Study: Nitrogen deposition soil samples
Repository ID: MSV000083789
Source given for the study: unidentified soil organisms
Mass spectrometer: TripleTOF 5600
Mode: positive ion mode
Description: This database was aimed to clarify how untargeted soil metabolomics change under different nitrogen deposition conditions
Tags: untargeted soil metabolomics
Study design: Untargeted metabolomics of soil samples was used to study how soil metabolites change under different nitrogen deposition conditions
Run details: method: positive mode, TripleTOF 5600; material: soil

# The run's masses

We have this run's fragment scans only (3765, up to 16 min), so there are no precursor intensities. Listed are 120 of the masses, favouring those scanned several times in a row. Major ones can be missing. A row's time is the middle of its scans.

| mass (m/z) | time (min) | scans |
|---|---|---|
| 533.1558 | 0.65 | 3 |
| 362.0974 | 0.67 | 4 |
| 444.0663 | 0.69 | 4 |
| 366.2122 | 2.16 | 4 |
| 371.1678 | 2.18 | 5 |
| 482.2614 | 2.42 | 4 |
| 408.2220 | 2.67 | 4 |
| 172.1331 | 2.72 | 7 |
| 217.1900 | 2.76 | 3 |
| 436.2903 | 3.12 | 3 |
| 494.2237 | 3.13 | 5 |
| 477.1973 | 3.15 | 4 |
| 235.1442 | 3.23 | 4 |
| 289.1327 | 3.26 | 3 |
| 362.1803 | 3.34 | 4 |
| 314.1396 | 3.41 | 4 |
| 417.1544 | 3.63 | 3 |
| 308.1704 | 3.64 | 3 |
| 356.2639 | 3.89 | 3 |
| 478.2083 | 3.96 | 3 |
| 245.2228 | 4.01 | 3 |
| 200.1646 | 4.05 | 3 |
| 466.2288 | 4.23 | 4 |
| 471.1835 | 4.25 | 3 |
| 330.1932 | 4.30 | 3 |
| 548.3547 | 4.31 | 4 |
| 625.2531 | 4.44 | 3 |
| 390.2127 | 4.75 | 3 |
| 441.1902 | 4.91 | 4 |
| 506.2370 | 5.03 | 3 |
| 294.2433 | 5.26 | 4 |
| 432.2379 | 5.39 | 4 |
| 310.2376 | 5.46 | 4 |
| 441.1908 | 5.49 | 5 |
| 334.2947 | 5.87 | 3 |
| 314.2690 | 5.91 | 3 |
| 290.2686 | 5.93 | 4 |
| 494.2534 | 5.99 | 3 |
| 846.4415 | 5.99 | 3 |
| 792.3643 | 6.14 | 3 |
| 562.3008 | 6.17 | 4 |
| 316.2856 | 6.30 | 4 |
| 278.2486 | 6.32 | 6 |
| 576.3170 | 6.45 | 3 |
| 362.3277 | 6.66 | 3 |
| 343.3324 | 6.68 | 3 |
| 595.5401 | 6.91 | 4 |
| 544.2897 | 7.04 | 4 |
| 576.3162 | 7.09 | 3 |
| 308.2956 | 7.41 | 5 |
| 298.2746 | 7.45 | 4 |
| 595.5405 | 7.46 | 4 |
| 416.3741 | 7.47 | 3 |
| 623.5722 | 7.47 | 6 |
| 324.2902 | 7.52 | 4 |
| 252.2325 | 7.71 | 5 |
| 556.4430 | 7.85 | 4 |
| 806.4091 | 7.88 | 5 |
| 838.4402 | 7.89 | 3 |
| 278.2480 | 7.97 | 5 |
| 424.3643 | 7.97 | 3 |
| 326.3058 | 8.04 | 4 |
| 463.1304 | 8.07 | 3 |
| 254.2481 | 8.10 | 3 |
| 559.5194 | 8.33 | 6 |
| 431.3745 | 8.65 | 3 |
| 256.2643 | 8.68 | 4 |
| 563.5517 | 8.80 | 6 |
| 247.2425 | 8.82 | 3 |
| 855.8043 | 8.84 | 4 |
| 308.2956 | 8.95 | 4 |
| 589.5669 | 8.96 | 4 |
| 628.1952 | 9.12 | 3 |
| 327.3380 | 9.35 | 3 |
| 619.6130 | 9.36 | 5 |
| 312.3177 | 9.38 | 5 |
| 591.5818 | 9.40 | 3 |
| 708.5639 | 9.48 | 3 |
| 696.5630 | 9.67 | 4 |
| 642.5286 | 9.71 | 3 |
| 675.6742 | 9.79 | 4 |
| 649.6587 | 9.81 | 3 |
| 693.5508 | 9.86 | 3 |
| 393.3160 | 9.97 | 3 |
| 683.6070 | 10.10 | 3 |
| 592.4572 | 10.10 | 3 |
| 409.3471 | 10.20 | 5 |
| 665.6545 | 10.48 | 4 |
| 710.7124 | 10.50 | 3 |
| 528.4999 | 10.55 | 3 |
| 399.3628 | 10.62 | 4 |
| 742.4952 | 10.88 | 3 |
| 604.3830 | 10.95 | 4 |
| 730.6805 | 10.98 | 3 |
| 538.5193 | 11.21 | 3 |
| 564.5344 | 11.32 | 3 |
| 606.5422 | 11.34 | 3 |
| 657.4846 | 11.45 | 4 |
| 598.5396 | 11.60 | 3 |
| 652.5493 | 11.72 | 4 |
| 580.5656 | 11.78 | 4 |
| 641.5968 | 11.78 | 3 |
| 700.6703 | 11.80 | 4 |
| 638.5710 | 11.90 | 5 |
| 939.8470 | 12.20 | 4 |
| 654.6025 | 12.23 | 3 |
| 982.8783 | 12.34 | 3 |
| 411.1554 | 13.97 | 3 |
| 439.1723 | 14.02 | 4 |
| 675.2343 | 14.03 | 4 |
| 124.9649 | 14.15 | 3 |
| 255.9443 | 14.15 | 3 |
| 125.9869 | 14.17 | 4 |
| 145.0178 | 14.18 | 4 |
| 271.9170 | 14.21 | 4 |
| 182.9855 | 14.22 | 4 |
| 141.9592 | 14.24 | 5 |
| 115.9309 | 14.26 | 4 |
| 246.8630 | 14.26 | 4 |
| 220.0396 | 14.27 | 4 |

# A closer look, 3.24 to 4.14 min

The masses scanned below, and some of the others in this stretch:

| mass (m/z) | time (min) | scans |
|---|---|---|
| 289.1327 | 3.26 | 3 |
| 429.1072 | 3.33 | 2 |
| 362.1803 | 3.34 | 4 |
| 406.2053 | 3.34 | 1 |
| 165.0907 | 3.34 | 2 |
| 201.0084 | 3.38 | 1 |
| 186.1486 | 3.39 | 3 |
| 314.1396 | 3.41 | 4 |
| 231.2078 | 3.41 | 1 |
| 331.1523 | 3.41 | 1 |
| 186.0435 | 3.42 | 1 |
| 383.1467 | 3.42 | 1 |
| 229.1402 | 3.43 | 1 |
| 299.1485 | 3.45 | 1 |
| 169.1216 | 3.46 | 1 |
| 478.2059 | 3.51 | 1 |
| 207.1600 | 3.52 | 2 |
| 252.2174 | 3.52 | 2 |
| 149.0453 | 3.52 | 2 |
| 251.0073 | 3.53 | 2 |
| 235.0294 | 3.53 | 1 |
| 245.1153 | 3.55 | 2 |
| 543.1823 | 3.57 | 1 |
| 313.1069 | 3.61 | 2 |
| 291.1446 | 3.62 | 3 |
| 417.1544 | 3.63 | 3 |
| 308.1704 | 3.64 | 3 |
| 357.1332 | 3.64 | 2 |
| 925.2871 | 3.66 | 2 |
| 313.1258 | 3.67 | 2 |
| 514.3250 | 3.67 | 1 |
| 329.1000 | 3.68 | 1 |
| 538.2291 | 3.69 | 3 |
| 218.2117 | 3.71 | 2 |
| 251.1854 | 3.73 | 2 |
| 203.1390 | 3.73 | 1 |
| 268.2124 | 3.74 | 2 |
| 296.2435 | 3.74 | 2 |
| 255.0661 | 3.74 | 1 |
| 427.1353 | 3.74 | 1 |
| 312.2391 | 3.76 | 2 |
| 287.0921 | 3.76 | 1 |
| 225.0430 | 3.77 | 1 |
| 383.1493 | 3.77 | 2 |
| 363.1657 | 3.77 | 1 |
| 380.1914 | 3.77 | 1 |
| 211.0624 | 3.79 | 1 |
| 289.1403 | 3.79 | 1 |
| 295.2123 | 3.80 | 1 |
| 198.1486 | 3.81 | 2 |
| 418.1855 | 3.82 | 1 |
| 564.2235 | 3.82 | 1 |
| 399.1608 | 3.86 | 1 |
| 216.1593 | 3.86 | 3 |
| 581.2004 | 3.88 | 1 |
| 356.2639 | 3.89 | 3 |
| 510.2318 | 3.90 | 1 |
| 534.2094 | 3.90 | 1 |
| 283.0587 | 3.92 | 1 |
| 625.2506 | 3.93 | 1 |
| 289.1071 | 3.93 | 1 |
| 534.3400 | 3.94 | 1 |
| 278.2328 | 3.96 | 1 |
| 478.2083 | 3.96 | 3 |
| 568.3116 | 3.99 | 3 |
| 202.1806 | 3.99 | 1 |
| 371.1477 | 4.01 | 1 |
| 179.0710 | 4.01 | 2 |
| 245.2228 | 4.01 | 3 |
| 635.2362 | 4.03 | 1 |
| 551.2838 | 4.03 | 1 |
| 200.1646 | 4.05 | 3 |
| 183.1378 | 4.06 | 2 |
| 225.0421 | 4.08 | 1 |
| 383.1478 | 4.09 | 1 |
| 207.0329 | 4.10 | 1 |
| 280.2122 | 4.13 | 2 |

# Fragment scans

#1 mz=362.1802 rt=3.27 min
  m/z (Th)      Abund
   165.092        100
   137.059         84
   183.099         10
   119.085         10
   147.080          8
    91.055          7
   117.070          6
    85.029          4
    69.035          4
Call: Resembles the [M+NH4]+ spectrum of 3-[4-methoxy-2-[(2S,3R,4S,5S,6R)-3,4,5-trihydroxy-6-(hydroxymethyl)oxan-2-yl]oxyphenyl]propanoic acid (COc1ccc(CCC(=O)O)c(OC2OC(CO)C(O)C(O)C2O)c1, m/z 376.1602); the precursor differs by +H2 -O. That gives C16H24O8 ([M+NH4]+). The scaffold is a hypothesis.
Peak assignments:
- 85.029 C4H5O2+
- 91.055 C7H7+
- 119.085 C9H11+
- 137.059 C8H9O2+
- 165.092 C10H13O2+

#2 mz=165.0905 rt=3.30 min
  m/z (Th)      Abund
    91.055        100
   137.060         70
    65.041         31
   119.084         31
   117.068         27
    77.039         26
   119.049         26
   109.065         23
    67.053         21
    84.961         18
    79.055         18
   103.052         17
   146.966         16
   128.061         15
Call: The ion is C10H13O2+.
Peak assignments:
- 67.053 C5H7+
- 77.039 C6H5+
- 79.055 C6H7+
- 91.055 C7H7+
- 109.065 C7H9O+
- 119.049 C8H7O+
- 137.060 C8H9O2+

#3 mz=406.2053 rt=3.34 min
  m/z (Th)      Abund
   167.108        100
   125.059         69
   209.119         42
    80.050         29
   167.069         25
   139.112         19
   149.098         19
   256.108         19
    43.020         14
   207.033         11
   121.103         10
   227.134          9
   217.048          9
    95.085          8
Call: The ion is C18H32NO9+.
Peak assignments:
- 95.085 C7H11+
- 121.103 C9H13+
- 125.059 C7H9O2+
- 139.112 C9H15O+
- 149.098 C10H13O+
- 167.069 C9H11O3+
- 167.108 C10H15O2+
- 209.119 C12H17O3+
- 217.048 C12H9O4+

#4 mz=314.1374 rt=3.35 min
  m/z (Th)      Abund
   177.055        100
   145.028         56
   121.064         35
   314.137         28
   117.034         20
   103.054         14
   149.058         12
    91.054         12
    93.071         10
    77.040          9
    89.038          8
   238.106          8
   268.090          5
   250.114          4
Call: Level 2: feruloyltyramine | C18H19NO4 | [M+H]+ | COc1cc(C=CC(=O)NCCc2ccc(O)cc2)ccc1O.
Peak assignments:
- 77.040 C6H5+ phenyl
- 89.038 C7H5+
- 91.054 C7H7+ benzyl/tropylium
- 93.071 C7H9+
- 103.054 C8H7+
- 117.034 C8H5O+
- 121.064 C8H9O+ from *CCc1ccc(O)cc1
- 145.028 C9H5O2+
- 177.055 C10H9O3+ feruloyl acylium
- 314.137 C18H20NO4+ precursor

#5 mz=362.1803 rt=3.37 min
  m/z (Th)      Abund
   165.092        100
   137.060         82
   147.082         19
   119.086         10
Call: Likely formula C16H24O8 ([M+NH4]+, ion C16H28NO8+).
Peak assignments:
- 119.086 C9H11+
- 137.060 C8H9O2+
- 147.082 C10H11O+
- 165.092 C10H13O2+

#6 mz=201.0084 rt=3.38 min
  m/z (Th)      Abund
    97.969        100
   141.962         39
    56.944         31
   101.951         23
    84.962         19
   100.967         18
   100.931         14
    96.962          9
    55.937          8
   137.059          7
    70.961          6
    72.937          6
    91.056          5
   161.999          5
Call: Likely inorganic or metal-containing ion.

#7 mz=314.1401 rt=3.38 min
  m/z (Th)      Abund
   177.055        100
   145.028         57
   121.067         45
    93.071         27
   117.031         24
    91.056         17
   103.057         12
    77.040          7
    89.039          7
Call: C18H19NO4, seen as [M+H]+. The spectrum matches feruloyltyramine, COc1cc(C=CC(=O)NCCc2ccc(O)cc2)ccc1O (MSI level 2).
Peak assignments:
- 77.040 C6H5+ phenyl
- 89.039 C7H5+
- 91.056 C7H7+ benzyl/tropylium
- 93.071 C7H9+
- 145.028 C9H5O2+
- 177.055 C10H9O3+ feruloyl acylium

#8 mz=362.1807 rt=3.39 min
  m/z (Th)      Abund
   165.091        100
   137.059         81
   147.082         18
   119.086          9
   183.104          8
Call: Likely formula C16H24O8 ([M+NH4]+, ion C16H28NO8+).
Peak assignments:
- 119.086 C9H11+
- 137.059 C8H9O2+
- 147.082 C10H11O+
- 165.091 C10H13O2+

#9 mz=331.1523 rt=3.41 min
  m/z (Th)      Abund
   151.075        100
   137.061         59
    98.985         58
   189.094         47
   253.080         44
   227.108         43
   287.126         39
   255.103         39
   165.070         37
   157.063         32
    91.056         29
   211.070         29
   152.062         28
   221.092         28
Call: Likely formula C19H22O5 ([M+H]+, ion C19H23O5+).

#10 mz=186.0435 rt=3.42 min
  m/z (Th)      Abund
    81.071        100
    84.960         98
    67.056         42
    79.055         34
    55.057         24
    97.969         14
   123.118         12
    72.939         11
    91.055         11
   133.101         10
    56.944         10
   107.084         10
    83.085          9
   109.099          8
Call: Low-mass fragments fit 81.071 C6H9+, 79.055 C6H7+.

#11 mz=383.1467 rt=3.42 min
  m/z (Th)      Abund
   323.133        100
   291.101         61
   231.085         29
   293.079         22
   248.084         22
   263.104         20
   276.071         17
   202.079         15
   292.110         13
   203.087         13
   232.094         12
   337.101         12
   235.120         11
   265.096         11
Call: Likely formula C22H22O6 ([M+H]+, ion C22H23O6+).
Peak assignments:
- 203.087 C16H11+
- 231.085 C10H15O6+
- 291.101 C19H15O3+
- 293.079 C18H13O4+
Chance of each structure:
- COc1cc(-c2c(C)c(COC(C)=O)cc3cc(OC)c(O)cc23)ccc1O as [M+H]+ (in silico) 0.07
- COc1cc(C2Oc3c(OC)cc(C=CCO)cc3C2COC(C)=O)ccc1O as [M+H-H2O]+ (in silico) 0.03
- other 0.90

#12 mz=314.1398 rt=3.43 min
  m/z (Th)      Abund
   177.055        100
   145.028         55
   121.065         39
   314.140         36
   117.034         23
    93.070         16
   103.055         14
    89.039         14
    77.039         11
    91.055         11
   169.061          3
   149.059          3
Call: Level 2: feruloyltyramine | C18H19NO4 | [M+H]+ | COc1cc(C=CC(=O)NCCc2ccc(O)cc2)ccc1O.
Peak assignments:
- 77.039 C6H5+ phenyl
- 89.039 C7H5+
- 91.055 C7H7+ benzyl/tropylium
- 93.070 C7H9+
- 103.055 C8H7+
- 117.034 C8H5O+
- 121.065 C8H9O+ from *CCc1ccc(O)cc1
- 145.028 C9H5O2+
- 149.059 C9H9O2+ from *C=Cc1ccc(O)c(OC)c1
- 177.055 C10H9O3+ feruloyl acylium
- 314.140 C18H20NO4+ precursor

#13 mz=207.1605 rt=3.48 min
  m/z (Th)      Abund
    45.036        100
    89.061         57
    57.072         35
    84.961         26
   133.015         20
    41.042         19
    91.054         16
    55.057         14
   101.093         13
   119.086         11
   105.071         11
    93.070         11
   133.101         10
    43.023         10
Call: [M+H]+ of C10H22O4; best candidate, uncertain: Triethylene glycol monobutyl ether, CCCCOCCOCCOCCO. Much of the strong signal is not assigned to this ion.

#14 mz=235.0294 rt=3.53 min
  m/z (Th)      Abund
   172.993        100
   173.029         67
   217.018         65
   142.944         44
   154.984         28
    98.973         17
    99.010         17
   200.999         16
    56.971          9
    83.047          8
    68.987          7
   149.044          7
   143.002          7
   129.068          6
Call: Mass differences fit H2O to 217.018.

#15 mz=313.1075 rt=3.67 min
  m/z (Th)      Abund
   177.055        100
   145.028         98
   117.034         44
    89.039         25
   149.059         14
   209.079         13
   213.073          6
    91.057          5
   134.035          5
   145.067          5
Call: Likely formula C18H16O5 ([M+H]+, ion C18H17O5+).
Peak assignments:
- 89.039 C7H5+
- 117.034 C8H5O+
- 145.028 C9H5O2+
- 149.059 C9H9O2+
- 177.055 C10H9O3+
Chance of each structure:
- phenacyl 3-(4-hydroxy-3-methoxyphenyl)prop-2-enoate, COc1cc(C=CC(=O)OCC(=O)c2ccccc2)ccc1O as [M+H]+ 0.17
- 2-Feruloyl-1-(4-Hydroxyphenyl)-1,2-ethanediol, COc1cc(C=CC(=O)OCC(O)c2ccc(O)cc2)ccc1O as [M+H-H2O]+ 0.09
- other 0.74

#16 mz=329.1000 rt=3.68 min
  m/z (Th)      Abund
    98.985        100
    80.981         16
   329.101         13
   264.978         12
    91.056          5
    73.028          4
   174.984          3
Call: Likely formula C13H22O7 ([M+K]+, ion C13H22KO7+). Another ion of the same compound would help confirm this.
Peak assignments:
- 73.028 C3H5O2+
- 91.056 C7H7+
- 98.985 C2H4KO2+
- 329.101 C13H22KO7+ precursor

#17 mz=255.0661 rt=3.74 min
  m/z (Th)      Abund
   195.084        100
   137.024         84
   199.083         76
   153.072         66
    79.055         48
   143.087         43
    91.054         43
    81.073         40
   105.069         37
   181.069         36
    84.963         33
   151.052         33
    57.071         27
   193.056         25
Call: Low-mass fragments fit 57.071 C4H9+.

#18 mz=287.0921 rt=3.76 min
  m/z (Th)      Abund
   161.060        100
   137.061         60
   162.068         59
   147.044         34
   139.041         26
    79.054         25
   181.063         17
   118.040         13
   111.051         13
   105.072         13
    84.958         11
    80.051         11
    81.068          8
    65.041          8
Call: Likely formula C16H14O5 ([M+H]+, ion C16H15O5+).
Peak assignments:
- 79.054 C6H7+
- 81.068 C6H9+
- 105.072 C8H9+
- 137.061 C8H9O2+
- 139.041 C7H7O3+
- 147.044 C9H7O2+
- 161.060 C10H9O2+

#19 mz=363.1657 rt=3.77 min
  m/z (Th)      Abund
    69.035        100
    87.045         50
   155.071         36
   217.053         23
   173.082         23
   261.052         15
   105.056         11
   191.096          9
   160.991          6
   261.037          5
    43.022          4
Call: [M+H]+ of C16H26O9, probably CC(O)CC(=O)OC(C)CC(=O)OC(C)CC(=O)OC(C)CC(=O)O.
Peak assignments:
- 69.035 C4H5O+
- 87.045 C4H7O2+
- 105.056 C4H9O3+
- 155.071 C8H11O3+
- 173.082 C8H13O4+
Chance of each structure for C16H26O9 [M+H]+:
- CC(O)CC(=O)OC(C)CC(=O)OC(C)CC(=O)OC(C)CC(=O)O 0.70
- other 0.30

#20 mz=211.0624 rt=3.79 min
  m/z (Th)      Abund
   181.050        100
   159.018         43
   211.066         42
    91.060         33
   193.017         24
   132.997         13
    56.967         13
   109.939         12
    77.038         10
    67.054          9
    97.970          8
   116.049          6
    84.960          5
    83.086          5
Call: Mass differences fit CH2O to 181.050. Low-mass fragments fit 83.086 C6H11+.

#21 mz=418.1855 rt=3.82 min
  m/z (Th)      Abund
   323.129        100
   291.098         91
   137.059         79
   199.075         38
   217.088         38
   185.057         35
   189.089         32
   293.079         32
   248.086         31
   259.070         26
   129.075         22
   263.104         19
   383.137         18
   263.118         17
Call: Likely formula C22H27NO7 ([M+H]+, ion C22H28NO7+).
Peak assignments:
- 137.059 C8H9O2+
- 199.075 C13H11O2+
- 323.129 C20H19O4+

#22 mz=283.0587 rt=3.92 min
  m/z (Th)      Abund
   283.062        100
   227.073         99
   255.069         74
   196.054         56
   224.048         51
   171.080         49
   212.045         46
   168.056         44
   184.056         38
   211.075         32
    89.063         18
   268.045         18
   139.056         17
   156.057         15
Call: Tentatively 9-O-Methylcoumestrol, COc1ccc2c(c1)oc1c3ccc(O)cc3oc(=O)c21 or a related isomer (C16H10O5, [M+H]+).
Peak assignments:
- 139.056 C11H7+
- 211.075 C14H11O2+
- 227.073 C14H11O3+
- 283.062 C16H11O5+ precursor
Chance of each structure for C16H10O5 [M+H]+:
- 9-O-Methylcoumestrol, COc1ccc2c(c1)oc1c3ccc(O)cc3oc(=O)c21 0.27
- 3-O-Methylcoumestrol, COc1ccc2c(c1)oc(=O)c1c3ccc(O)cc3oc21 0.13
- 8-hydroxy-3-methoxy-[1]benzofuro[3,2-c]chromen-6-one, COc1ccc2c(c1)oc(=O)c1c3cc(O)ccc3oc21 0.09
- other 0.51

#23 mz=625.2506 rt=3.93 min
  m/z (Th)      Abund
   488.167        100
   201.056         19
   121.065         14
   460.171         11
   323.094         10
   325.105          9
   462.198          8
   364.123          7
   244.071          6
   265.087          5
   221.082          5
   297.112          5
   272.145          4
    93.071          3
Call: Likely formula C36H36N2O8 ([M+H]+, ion C36H37N2O8+).
Peak assignments:
- 121.065 C8H9O+
- 201.056 C12H9O3+
- 221.082 C12H13O4+
- 265.087 C17H13O3+
- 323.094 C19H15O5+
- 460.171 C34H22NO+
- 488.167 C28H26NO7+
Chance of each structure for C36H36N2O8 [M+H]+:
- Cannabisin D, COc1cc(C2c3cc(O)c(OC)cc3C=C(C(=O)NCCc3ccc(O)cc3)C2C(=O)NCCc2ccc(O)cc2)ccc1O 0.10
- Grossamide or its isomer, COc1cc(C2Oc3c(OC)cc(C=CC(=O)NCCc4ccc(O)cc4)cc3C2C(=O)NCCc2ccc(O)cc2)ccc1O 0.09
- Heliotropamide, COc1cc(C=C2C(=O)N(CCc3ccc(O)cc3)C(c3ccc(O)c(OC)c3)C2C(=O)NCCc2ccc(O)cc2)ccc1O 0.05
- COc1cc(C=C(C(=O)NCCc2ccc(O)cc2)C(=Cc2ccc(O)c(OC)c2)C(=O)NCCc2ccc(O)cc2)ccc1O 0.05
- COc1cc(C2c3cc(O)c(OC)cc3C(=CC(=O)NCCc3ccc(O)cc3)C2C(=O)NCCc2ccc(O)cc2)ccc1O 0.05
- other 0.66

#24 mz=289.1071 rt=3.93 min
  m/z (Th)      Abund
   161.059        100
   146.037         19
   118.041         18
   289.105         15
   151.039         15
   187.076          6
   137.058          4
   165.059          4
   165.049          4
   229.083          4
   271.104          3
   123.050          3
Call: Best ion formula, uncertain: C16H17O5+.
Peak assignments:
- 151.039 C8H7O3+
- 161.059 C10H9O2+
- 187.076 C12H11O2+
- 289.105 C16H17O5+ precursor

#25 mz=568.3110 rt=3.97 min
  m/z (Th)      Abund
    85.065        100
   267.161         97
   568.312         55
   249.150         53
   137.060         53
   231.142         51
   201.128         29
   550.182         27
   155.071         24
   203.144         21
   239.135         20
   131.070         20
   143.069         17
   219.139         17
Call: The ion is C29H46NO10+. A better scan would help confirm this.
Peak assignments:
- 85.065 C5H9O+
- 131.070 C6H11O3+
- 137.060 C8H9O2+
- 143.069 C7H11O3+
- 155.071 C8H11O3+
- 201.128 C14H17O+
- 203.144 C14H19O+
- 219.139 C14H19O2+
- 249.150 C15H21O3+
- 267.161 C15H23O4+
- 568.312 C29H46NO10+ precursor

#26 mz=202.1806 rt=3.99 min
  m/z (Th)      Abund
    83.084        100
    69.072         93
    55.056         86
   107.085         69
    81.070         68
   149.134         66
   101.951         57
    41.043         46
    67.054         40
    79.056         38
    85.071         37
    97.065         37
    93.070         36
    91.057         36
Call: The ion is C11H24NO2+. A better scan would help confirm this. Much of the strong signal is not assigned to this ion.

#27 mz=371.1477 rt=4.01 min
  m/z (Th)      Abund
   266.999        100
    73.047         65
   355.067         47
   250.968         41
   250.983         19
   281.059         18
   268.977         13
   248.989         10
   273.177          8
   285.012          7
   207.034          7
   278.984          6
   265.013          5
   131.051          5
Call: Likely siloxane background ion.

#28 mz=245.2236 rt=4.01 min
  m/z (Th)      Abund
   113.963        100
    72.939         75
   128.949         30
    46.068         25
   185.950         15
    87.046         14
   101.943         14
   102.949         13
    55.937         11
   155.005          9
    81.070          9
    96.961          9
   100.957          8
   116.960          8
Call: Low-mass fragments fit 81.070 C6H9+.

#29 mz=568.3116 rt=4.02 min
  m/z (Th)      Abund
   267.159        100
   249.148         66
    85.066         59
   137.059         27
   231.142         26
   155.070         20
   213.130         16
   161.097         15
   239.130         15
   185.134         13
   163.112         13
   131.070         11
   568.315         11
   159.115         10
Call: Likely formula C29H42O10 ([M+NH4]+, ion C29H46NO10+).
Peak assignments:
- 85.066 C5H9O+
- 131.070 C6H11O3+
- 137.059 C8H9O2+
- 155.070 C8H11O3+
- 161.097 C11H13O+
- 163.112 C11H15O+
- 185.134 C14H17+
- 239.130 C13H19O4+
- 249.148 C15H21O3+
- 267.159 C15H23O4+
- 568.315 C29H46NO10+ precursor
Chance of each structure for C29H42O10 [M+NH4]+:
- CC1CC(=O)OCC23CC(O)C(C)CC2OC2CC(OC(=O)C=CC=CC(C(C)O)OC(O)C1)C3(C)C21CO1 0.13
- CC(O)C1C=CC=CC(=O)OC2CC3OC4CC(C)C(O)CC4(COC(=O)C(O)C(C)CCO1)C2(C)C31CO1 0.09
- other 0.78

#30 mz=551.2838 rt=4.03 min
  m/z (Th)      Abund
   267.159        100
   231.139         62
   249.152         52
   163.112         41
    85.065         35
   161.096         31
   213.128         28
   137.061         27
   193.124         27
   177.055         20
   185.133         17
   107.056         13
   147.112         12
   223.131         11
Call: Comes out with scan 29, and the two masses fit one molecule, C29H42O10, as [M+NH4]+ there and [M+H]+ here. The ion is then C29H43O10+.
Peak assignments:
- 85.065 C5H9O+
- 137.061 C8H9O2+
- 161.096 C11H13O+
- 163.112 C11H15O+
- 177.055 C10H9O3+
- 185.133 C14H17+
- 193.124 C12H17O2+
- 213.128 C15H17O+
- 231.139 C15H19O2+
- 267.159 C15H23O4+
Chance of each structure for C29H42O10 [M+H]+:
- CC1CC(=O)OCC23CC(O)C(C)CC2OC2CC(OC(=O)C=CC=CC(C(C)O)OC(O)C1)C3(C)C21CO1 0.16
- CC(O)C1C=CC=CC(=O)OC2CC3OC4CC(C)C(O)CC4(COC(=O)C(O)C(C)CCO1)C2(C)C31CO1 0.13
- other 0.71

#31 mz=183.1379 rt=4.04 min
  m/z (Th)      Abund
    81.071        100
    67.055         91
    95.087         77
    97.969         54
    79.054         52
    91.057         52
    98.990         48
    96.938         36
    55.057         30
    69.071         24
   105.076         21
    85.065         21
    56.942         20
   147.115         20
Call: Likely formula C11H18O2 ([M+H]+, ion C11H19O2+).
Peak assignments:
- 67.055 C5H7+
- 69.071 C5H9+
- 79.054 C6H7+
- 81.071 C6H9+
- 85.065 C5H9O+
- 95.087 C7H11+

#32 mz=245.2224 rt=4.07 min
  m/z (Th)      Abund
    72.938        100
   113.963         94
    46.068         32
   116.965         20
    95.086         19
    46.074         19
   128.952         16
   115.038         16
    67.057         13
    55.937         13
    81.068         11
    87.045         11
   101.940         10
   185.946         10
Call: Low-mass fragments fit 95.086 C7H11+, 87.045 C4H7O2+.

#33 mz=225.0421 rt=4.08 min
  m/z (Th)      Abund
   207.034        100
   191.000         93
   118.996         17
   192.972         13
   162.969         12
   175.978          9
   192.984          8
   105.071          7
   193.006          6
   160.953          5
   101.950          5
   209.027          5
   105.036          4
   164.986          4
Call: Likely siloxane background ion.

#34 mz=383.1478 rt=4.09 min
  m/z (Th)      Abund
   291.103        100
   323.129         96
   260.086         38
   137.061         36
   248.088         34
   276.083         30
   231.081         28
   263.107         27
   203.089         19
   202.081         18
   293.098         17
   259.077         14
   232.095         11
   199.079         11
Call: The ion is C22H23O6+.
Peak assignments:
- 137.061 C8H9O2+
- 231.081 C17H11O+
- 263.107 C18H15O2+
- 291.103 C19H15O3+
- 293.098 C22H13O+
- 323.129 C20H19O4+

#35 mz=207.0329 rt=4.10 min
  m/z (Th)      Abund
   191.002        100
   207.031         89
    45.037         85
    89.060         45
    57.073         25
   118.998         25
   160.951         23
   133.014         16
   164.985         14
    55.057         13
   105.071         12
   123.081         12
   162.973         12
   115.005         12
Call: Mass differences fit C3H6 to 164.985. Low-mass fragments fit 89.060 C4H9O2+. Possible markers: 89.060 (polyethylene glycol unit).

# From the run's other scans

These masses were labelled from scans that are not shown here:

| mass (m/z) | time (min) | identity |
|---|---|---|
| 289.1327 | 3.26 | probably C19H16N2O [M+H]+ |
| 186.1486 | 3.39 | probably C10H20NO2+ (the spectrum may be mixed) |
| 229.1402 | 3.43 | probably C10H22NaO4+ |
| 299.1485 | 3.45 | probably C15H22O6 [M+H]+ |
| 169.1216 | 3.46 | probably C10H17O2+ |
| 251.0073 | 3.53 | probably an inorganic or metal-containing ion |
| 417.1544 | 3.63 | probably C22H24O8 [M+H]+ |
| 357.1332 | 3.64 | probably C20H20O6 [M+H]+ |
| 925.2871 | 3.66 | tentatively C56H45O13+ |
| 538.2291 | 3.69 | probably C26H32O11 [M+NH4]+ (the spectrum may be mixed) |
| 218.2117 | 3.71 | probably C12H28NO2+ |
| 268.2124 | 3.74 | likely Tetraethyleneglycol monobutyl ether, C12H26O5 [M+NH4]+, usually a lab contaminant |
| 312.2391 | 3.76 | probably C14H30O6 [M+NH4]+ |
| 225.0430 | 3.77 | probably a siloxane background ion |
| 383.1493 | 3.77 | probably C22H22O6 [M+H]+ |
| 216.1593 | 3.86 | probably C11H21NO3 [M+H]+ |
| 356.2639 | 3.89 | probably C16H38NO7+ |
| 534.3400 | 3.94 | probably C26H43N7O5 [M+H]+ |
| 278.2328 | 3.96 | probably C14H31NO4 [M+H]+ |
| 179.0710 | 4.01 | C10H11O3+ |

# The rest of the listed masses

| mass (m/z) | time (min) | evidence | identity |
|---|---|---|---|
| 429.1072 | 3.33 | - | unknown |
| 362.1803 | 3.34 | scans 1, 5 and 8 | probably C16H24O8 [M+NH4]+ |
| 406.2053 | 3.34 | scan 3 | C18H32NO9+ |
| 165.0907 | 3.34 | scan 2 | C10H13O2+ |
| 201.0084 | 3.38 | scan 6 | probably an inorganic or metal-containing ion |
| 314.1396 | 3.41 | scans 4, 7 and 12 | putatively feruloyltyramine, C18H19NO4 [M+H]+ |
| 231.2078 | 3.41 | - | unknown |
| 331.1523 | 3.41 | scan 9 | probably C19H22O5 [M+H]+ |
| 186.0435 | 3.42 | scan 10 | unknown |
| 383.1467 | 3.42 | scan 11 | probably C22H22O6 [M+H]+ |
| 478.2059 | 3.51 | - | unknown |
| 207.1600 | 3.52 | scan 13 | tentatively Triethylene glycol monobutyl ether, C10H22O4 [M+H]+ (the spectrum may be mixed), usually a lab contaminant |
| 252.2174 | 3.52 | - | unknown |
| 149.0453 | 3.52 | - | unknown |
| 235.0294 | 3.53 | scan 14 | unknown |
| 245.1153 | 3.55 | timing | probably [M+K]+ of the molecule that gives 207.1600 (tentatively Triethylene glycol monobutyl ether), usually a lab contaminant |
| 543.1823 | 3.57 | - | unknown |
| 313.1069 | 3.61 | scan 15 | probably C18H16O5 [M+H]+ |
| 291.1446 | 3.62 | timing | probably [M+H]+ of the molecule that gives 329.1000 (C13H22O7) |
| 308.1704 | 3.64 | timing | probably [M+NH4]+ of the molecule that gives 329.1000 (C13H22O7) |
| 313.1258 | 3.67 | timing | probably [M+Na]+ of the molecule that gives 329.1000 (C13H22O7) |
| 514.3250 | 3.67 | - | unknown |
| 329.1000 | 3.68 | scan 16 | probably C13H22O7 [M+K]+ |
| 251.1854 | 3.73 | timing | probably [M+H]+ of the molecule that gives 268.2124 (likely Tetraethyleneglycol monobutyl ether), usually a lab contaminant |
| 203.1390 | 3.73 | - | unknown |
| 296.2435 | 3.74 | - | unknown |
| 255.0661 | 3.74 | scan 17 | unknown |
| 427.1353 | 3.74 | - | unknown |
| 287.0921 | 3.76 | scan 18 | probably C16H14O5 [M+H]+ |
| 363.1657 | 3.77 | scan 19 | likely CC(O)CC(=O)OC(C)CC(=O)OC(C)CC(=O)OC(C)CC(=O)O, C16H26O9 [M+H]+ |
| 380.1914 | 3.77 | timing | probably [M+NH4]+ of the molecule that gives 363.1657 (C16H26O9) |
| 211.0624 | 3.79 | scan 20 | unknown |
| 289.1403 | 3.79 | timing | probably [M+K]+ of the molecule that gives 268.2124 (likely Tetraethyleneglycol monobutyl ether), usually a lab contaminant |
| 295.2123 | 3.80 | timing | probably [M+H]+ of the molecule that gives 312.2391 (C14H30O6) |
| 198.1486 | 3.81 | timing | probably [M+H-H2O]+ of the molecule that gives 216.1593 (C11H21NO3) |
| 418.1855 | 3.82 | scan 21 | probably C22H27NO7 [M+H]+ |
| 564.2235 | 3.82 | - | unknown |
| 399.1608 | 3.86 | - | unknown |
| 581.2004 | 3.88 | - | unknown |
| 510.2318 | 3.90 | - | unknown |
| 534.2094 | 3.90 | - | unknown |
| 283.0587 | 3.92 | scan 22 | tentatively 9-O-Methylcoumestrol or an isomer, C16H10O5 [M+H]+ |
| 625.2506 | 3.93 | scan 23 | probably C36H36N2O8 [M+H]+ |
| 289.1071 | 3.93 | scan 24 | tentatively C16H17O5+ |
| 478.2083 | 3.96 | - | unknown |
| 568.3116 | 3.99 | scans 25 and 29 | probably C29H42O10 [M+NH4]+ |
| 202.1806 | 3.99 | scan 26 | probably C11H24NO2+ (the spectrum may be mixed) |
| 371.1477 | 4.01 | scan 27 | probably a siloxane background ion |
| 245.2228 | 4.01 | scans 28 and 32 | unknown |
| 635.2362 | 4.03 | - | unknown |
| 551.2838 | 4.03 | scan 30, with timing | probably [M+H]+ of the molecule that gives 568.3116 (C29H42O10) |
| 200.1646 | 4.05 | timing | probably [M+NH4]+ of the molecule that gives 183.1378 (C11H18O2) |
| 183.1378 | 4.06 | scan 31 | probably C11H18O2 [M+H]+ |
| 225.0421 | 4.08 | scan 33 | probably a siloxane background ion |
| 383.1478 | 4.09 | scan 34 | C22H23O6+ |
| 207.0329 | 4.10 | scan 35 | unknown |
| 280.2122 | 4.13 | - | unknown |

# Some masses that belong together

- At 3.52 min, 2 masses probably come from one molecule, tentatively Triethylene glycol monobutyl ether (C10H22O4), usually a lab contaminant: 207.1600 [M+H]+ and 245.1153 [M+K]+.
- At 3.68 min, 4 masses probably come from one molecule, C13H22O7: 329.1000 [M+K]+, 291.1446 [M+H]+, 313.1258 [M+Na]+ and 308.1704 [M+NH4]+.
- At 3.74 min, 3 masses probably come from one molecule, likely Tetraethyleneglycol monobutyl ether (C12H26O5), usually a lab contaminant: 268.2124 [M+NH4]+, 251.1854 [M+H]+ and 289.1403 [M+K]+.
- At 3.76 min, 2 masses probably come from one molecule, C14H30O6: 312.2391 [M+NH4]+ and 295.2123 [M+H]+.
- At 3.77 min, 2 masses probably come from one molecule, likely CC(O)CC(=O)OC(C)CC(=O)OC(C)CC(=O)OC(C)CC(=O)O (C16H26O9): 363.1657 [M+H]+ and 380.1914 [M+NH4]+.
- At 3.86 min, 2 masses probably come from one molecule, C11H21NO3: 216.1593 [M+H]+ and 198.1486 [M+H-H2O]+.
- At 3.99 min, 2 masses probably come from one molecule, C29H42O10: 568.3116 [M+NH4]+ and 551.2838 [M+H]+.
- At 4.06 min, 2 masses probably come from one molecule, C11H18O2: 183.1378 [M+H]+ and 200.1646 [M+NH4]+.